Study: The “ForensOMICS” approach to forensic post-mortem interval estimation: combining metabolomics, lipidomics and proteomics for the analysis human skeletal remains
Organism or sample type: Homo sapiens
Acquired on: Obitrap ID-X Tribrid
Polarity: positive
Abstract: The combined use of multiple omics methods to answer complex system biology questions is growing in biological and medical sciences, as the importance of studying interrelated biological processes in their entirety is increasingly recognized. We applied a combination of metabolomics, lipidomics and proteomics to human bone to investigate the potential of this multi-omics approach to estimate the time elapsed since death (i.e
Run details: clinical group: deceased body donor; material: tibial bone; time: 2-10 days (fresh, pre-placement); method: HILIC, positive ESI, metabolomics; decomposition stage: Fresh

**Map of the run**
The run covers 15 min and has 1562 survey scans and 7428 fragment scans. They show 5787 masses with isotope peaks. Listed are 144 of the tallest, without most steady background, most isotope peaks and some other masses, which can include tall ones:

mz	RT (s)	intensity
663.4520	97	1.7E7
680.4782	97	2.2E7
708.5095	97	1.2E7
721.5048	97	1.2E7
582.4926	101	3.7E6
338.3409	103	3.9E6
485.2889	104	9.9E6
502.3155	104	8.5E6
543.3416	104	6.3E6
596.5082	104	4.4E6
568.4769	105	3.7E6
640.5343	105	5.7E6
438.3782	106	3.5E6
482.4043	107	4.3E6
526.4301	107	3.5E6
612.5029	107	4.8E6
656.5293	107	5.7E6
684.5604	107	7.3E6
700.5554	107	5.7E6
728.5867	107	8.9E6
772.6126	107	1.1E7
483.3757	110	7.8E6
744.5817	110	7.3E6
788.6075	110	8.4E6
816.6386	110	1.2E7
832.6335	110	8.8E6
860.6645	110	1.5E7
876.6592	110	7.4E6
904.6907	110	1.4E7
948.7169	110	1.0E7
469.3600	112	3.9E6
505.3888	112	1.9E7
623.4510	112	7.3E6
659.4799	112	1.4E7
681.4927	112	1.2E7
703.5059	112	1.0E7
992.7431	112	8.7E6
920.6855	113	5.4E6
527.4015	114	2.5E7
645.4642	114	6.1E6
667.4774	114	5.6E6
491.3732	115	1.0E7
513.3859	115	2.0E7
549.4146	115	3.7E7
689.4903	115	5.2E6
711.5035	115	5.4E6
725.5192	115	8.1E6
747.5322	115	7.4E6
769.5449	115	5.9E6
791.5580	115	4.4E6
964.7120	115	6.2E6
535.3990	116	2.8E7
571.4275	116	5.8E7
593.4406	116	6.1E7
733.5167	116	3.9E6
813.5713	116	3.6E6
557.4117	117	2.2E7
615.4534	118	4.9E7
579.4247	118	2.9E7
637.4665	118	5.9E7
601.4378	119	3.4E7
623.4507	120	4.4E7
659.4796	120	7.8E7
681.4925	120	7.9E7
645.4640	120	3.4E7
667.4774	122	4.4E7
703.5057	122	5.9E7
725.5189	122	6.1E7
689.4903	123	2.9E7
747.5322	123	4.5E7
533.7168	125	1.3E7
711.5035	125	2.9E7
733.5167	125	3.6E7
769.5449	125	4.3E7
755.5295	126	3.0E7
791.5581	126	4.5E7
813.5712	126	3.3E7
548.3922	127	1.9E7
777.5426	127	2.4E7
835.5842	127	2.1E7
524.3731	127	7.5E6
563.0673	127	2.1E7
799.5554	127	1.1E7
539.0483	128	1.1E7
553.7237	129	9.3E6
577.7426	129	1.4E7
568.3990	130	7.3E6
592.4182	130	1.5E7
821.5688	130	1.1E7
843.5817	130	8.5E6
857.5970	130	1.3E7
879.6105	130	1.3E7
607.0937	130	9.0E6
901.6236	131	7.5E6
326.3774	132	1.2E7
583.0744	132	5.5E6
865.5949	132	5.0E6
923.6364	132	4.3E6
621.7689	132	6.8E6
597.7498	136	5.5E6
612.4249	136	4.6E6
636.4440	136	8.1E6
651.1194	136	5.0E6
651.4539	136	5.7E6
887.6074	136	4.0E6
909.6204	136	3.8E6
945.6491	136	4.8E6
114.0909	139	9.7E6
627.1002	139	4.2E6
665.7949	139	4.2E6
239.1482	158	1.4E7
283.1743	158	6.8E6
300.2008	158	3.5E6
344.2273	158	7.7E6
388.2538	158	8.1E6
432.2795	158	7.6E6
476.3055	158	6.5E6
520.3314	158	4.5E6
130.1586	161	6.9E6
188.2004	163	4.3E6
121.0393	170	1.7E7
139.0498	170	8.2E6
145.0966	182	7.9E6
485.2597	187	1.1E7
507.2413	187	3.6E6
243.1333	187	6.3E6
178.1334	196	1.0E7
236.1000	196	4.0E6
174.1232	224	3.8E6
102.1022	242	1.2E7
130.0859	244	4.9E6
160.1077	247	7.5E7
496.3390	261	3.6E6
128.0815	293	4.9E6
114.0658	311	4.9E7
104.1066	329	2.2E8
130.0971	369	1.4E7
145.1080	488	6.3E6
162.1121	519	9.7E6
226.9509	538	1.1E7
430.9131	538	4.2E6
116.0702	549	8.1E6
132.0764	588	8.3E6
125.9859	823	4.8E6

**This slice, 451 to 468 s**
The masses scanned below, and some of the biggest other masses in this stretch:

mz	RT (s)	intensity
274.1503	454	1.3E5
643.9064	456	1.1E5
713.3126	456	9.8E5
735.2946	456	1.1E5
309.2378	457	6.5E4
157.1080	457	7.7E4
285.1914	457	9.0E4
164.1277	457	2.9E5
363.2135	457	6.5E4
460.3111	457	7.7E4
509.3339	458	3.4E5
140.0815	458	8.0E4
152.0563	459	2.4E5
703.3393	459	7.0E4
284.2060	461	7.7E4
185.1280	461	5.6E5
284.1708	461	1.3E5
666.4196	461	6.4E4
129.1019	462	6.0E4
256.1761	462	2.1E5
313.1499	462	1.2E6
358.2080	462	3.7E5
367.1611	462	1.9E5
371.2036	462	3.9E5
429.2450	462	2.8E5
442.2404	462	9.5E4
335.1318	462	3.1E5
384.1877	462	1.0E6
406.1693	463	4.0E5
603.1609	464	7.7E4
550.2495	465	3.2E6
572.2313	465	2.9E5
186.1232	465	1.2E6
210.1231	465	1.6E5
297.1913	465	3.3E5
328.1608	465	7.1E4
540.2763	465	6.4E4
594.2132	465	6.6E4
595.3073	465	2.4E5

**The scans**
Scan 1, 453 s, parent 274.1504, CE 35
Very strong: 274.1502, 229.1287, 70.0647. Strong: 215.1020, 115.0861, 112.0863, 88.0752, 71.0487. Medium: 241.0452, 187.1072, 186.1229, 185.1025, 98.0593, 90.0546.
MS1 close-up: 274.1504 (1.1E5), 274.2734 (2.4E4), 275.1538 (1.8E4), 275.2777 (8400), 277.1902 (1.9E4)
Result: Peaks explained: 229.1287 C9H17N4O3+, 215.1020 C9H15N2O4+, 71.0487 C4H7O+, 70.0647 C4H8N+. Ion C10H20N5O4+, likely [M+H]+ of C10H19N5O4; structure open.

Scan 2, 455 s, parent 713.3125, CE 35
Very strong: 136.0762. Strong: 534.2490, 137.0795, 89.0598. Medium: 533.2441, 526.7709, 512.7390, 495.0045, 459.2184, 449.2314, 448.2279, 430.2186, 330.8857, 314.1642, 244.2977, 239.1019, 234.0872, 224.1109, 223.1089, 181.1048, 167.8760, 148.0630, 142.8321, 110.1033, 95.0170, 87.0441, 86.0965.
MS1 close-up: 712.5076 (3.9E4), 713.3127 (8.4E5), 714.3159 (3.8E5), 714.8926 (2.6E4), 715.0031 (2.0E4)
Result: No confident formula. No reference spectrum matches.

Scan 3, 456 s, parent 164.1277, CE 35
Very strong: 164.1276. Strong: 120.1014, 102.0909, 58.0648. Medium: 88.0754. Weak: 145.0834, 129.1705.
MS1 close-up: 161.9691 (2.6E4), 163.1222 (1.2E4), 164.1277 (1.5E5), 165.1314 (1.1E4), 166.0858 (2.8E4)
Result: Peaks explained: 102.0909 C5H12NO+, 58.0648 C3H8N+. Ion formula C7H18NO3+; adduct and structure open. Class: Organonitrogen compounds.

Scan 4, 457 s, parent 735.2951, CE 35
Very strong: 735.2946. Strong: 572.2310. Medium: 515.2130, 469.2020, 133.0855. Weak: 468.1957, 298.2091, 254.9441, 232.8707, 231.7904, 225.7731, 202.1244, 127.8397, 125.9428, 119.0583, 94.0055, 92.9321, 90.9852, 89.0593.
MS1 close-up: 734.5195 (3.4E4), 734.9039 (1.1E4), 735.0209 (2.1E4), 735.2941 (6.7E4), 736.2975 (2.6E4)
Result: No confident formula. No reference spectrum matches.

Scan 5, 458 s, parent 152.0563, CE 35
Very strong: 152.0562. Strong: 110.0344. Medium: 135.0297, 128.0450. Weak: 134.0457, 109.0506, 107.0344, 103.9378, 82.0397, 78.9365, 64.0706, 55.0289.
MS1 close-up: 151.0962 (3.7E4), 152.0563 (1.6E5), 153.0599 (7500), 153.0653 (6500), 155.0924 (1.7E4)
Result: Assigned product ions: 135.0297 C5H3N4O+, 134.0457 C5H4N5+, 110.0344 C4H4N3O+. Neutral formula C5H5N5O ([M+H]+); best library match guanine, SMILES Nc1nc(=O)c2[nH]cnc2[nH]1. Compound class: Organoheterocyclic compounds / Imidazopyrimidines.

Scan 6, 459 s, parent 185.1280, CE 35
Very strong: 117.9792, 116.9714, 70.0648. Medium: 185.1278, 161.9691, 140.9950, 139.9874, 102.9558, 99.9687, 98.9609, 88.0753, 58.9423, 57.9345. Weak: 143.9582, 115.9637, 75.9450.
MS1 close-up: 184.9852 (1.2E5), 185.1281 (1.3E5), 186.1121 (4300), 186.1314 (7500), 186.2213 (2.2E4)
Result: Fragments: 88.0753 C4H10NO+, 70.0648 C4H8N+. Ion C9H17N2O2+, likely [M+H]+ of C9H16N2O2; structure open. Some main peaks are unassigned, so the spectrum may be mixed. The spectrum may be mixed.

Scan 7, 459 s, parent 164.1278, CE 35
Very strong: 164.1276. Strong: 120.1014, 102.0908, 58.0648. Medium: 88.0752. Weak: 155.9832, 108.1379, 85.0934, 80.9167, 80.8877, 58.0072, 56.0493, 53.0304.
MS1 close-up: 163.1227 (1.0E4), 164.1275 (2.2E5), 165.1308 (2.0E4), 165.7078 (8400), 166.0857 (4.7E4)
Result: Fragment formulas: 120.1014 C5H14NO2+, 102.0908 C5H12NO+, 88.0752 C4H10NO+, 58.0648 C3H8N+. [M]+ of C7H18NO3, probably tris(2-hydroxyethyl)-methylazanium, C[N+](CCO)(CCO)CCO. Class: Organonitrogen compounds.
Possible structures for C7H18NO3 [M]+ (probability):
0.74 tris(2-hydroxyethyl)-methylazanium, C[N+](CCO)(CCO)CCO
0.26 something else

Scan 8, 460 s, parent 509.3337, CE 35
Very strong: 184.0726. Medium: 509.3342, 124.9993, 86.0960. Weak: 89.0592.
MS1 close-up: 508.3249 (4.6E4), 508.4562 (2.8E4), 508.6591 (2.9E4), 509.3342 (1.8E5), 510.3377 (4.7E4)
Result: Assigned ions: 184.0726 C5H15NO4P+, 124.9993 C2H6O4P+, 86.0960 C5H12N+. Ion formula C24H50N2O7P+; adduct and structure open.
Possible structures for C24H49N2O7P [M+H]+ (probability):
0.14 CCCCCCCCCCCCCCCC(=O)NC(COP(=O)([O-])OCC[N+](C)(C)C)C(=O)O
0.86 something else

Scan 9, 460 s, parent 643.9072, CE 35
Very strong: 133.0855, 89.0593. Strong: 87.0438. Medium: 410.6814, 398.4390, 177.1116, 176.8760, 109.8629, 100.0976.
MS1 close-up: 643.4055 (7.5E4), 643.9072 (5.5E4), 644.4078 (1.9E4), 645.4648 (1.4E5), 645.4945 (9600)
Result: No confident formula. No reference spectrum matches. The spectrum may be mixed.

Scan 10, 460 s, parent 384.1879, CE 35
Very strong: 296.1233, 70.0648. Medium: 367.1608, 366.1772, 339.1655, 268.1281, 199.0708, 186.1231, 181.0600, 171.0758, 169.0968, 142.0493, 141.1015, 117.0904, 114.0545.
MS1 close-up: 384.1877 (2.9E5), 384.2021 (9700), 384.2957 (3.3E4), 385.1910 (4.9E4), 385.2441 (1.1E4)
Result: Mass differences fit NH3 to 367.1608. Assigned ions: 296.1233 C13H18N3O5+, 70.0648 C4H8N+. Ion C16H26N5O6+, likely [M+H]+ of C16H25N5O6; structure open.
Possible structures for C16H25N5O6 [M+H]+ (probability):
0.19 CC(NC(=O)C1CCCN1C(=O)CNC(=O)C1CC(O)CN1C=O)C(N)=O (in silico)
0.81 something else

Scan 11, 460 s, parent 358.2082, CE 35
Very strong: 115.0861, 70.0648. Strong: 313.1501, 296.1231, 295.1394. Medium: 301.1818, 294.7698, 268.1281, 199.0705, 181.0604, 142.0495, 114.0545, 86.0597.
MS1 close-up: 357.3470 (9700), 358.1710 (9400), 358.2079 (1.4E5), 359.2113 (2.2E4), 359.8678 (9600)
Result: Mass differences fit C2H7N to 313.1501. Best ion formula, uncertain: C15H28N5O5+. This scan alone may not settle the call.

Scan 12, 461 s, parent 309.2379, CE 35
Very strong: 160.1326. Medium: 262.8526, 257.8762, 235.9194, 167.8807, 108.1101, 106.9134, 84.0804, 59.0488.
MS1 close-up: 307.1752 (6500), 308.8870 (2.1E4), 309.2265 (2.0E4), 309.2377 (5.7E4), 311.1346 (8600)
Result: Fragment formulas: 160.1326 C8H18NO2+, 84.0804 C5H10N+, 59.0488 C3H7O+. Best ion formula, uncertain: C14H33N2O5+. Class: Organonitrogen compounds.
Possible structures for C14H32N2O5 [M+H]+ (probability):
0.11 CC(O)CN(CCN(CC(C)O)CC(O)CO)CC(C)O (in silico)
0.03 CC(O)CN(CC[N+]([O-])(CC(C)O)CC(C)O)CC(C)O (in silico)
0.86 something else

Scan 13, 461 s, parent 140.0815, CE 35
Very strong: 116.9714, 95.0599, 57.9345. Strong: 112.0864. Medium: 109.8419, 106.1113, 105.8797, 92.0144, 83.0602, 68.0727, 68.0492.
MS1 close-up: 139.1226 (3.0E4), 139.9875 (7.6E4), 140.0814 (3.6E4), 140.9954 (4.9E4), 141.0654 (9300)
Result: Mass differences fit CO to 112.0864, CH3NO to 95.0599. Fragments: 112.0864 C5H10N3+, 95.0599 C5H7N2+, 68.0492 C4H6N+. Ion C6H10N3O+, likely [M+H]+ of C6H9N3O; structure open. The spectrum may be mixed.
Possible structures for C6H9N3O [M+H]+ (probability):
0.35 N-[2-(1H-imidazol-5-yl)ethyl]formamide, O=CNCCc1cnc[nH]1
0.65 something else

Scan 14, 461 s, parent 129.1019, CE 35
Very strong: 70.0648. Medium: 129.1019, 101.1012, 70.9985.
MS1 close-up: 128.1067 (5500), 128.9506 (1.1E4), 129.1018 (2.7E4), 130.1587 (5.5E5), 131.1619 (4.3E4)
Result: Ion C6H13N2O+, likely [M+H]+ of C6H12N2O; structure open.

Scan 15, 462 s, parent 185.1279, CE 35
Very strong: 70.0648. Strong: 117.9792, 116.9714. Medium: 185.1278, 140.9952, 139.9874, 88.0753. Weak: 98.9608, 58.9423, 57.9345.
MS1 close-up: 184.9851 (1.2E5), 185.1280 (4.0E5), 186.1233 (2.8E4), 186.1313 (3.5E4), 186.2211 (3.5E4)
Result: Assigned product ions: 88.0753 C4H10NO+, 70.0648 C4H8N+. Ion C9H17N2O2+, likely [M+H]+ of C9H16N2O2; structure open. Class: Carboxylic acids and derivatives.
Possible structures for C9H16N2O2 [M+H]+ (probability):
0.28 morpholin-4-yl(pyrrolidin-2-yl)methanone, O=C(C1CCCN1)N1CCOCC1
0.72 something else

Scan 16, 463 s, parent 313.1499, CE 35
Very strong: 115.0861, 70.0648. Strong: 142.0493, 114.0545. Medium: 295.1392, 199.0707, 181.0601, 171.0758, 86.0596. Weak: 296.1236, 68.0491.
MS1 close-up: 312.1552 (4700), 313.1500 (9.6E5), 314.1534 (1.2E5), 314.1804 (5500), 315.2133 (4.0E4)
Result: Peaks explained: 115.0861 C5H11N2O+, 70.0648 C4H8N+. Ion formula C13H21N4O5+; adduct and structure open. Class: Carboxylic acids and derivatives.

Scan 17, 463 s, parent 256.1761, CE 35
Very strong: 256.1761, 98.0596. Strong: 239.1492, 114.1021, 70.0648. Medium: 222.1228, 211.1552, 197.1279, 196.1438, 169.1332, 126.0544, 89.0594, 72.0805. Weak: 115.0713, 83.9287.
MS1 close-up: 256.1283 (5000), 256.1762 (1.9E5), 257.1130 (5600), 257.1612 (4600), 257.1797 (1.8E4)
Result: Fragment formulas: 114.1021 C5H12N3+, 98.0596 C5H8NO+, 70.0648 C4H8N+. Ion C11H22N5O2+, likely [M+H]+ of C11H21N5O2; structure open. Class: Carboxylic acids and derivatives.
Possible structures for C11H21N5O2 [M+H]+ (probability):
0.34 NC(N)=NCCCCNC(=O)C1CCCN1C=O
0.66 something else

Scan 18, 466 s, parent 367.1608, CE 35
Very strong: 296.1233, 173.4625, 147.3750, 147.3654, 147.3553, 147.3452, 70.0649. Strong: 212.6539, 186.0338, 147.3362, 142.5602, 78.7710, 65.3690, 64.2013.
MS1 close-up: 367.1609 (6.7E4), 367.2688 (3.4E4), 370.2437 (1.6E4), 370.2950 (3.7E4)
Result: Appears at about the same time as scan 10, and the two masses fit one molecule, C16H25N5O6, as [M+H]+ there and [M+H-NH3]+ here. That would make the ion C16H23N4O6+.

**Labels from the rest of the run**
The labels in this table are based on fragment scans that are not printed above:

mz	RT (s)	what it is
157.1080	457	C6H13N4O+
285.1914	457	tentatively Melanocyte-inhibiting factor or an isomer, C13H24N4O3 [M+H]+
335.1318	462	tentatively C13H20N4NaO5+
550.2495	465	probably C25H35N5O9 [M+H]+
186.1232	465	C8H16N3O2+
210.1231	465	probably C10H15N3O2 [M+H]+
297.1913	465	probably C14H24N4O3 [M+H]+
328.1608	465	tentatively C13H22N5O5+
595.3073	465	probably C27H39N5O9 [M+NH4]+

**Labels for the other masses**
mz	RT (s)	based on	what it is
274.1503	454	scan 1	probably C10H19N5O4 [M+H]+
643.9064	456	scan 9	no label
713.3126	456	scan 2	no label
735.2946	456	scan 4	no label
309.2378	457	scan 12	tentatively C14H33N2O5+
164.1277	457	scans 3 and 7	likely tris(2-hydroxyethyl)-methylazanium, C7H18NO3 [M]+, usually a lab contaminant
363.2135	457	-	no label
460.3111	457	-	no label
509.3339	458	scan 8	C24H50N2O7P+
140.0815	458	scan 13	probably C6H9N3O [M+H]+ (the spectrum may be mixed)
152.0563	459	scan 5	putatively guanine, C5H5N5O [M+H]+
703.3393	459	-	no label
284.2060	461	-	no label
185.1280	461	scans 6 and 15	probably C9H16N2O2 [M+H]+ (the spectrum may be mixed)
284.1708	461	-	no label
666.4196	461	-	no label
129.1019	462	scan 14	probably C6H12N2O [M+H]+
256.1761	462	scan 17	probably C11H21N5O2 [M+H]+
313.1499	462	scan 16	C13H21N4O5+
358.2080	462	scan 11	tentatively C15H28N5O5+
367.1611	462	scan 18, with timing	probably [M+H-NH3]+ of the molecule that gives 384.1877 (C16H25N5O6)
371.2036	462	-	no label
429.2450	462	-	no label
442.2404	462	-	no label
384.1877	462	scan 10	probably C16H25N5O6 [M+H]+
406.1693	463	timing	probably [M+Na]+ of the molecule that gives 384.1877 (C16H25N5O6)
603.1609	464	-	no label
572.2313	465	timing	probably [M+Na]+ of the molecule that gives 550.2495 (C25H35N5O9)
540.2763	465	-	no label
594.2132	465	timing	probably [M+2Na-H]+ of the molecule that gives 550.2495 (C25H35N5O9)

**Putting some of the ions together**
- At 462 s, 3 masses probably come from one molecule, C16H25N5O6: 384.1877 [M+H]+, 406.1693 [M+Na]+ and 367.1611 [M+H-NH3]+.
- At 465 s, 3 masses probably come from one molecule, C25H35N5O9: 550.2495 [M+H]+, 572.2313 [M+Na]+ and 594.2132 [M+2Na-H]+.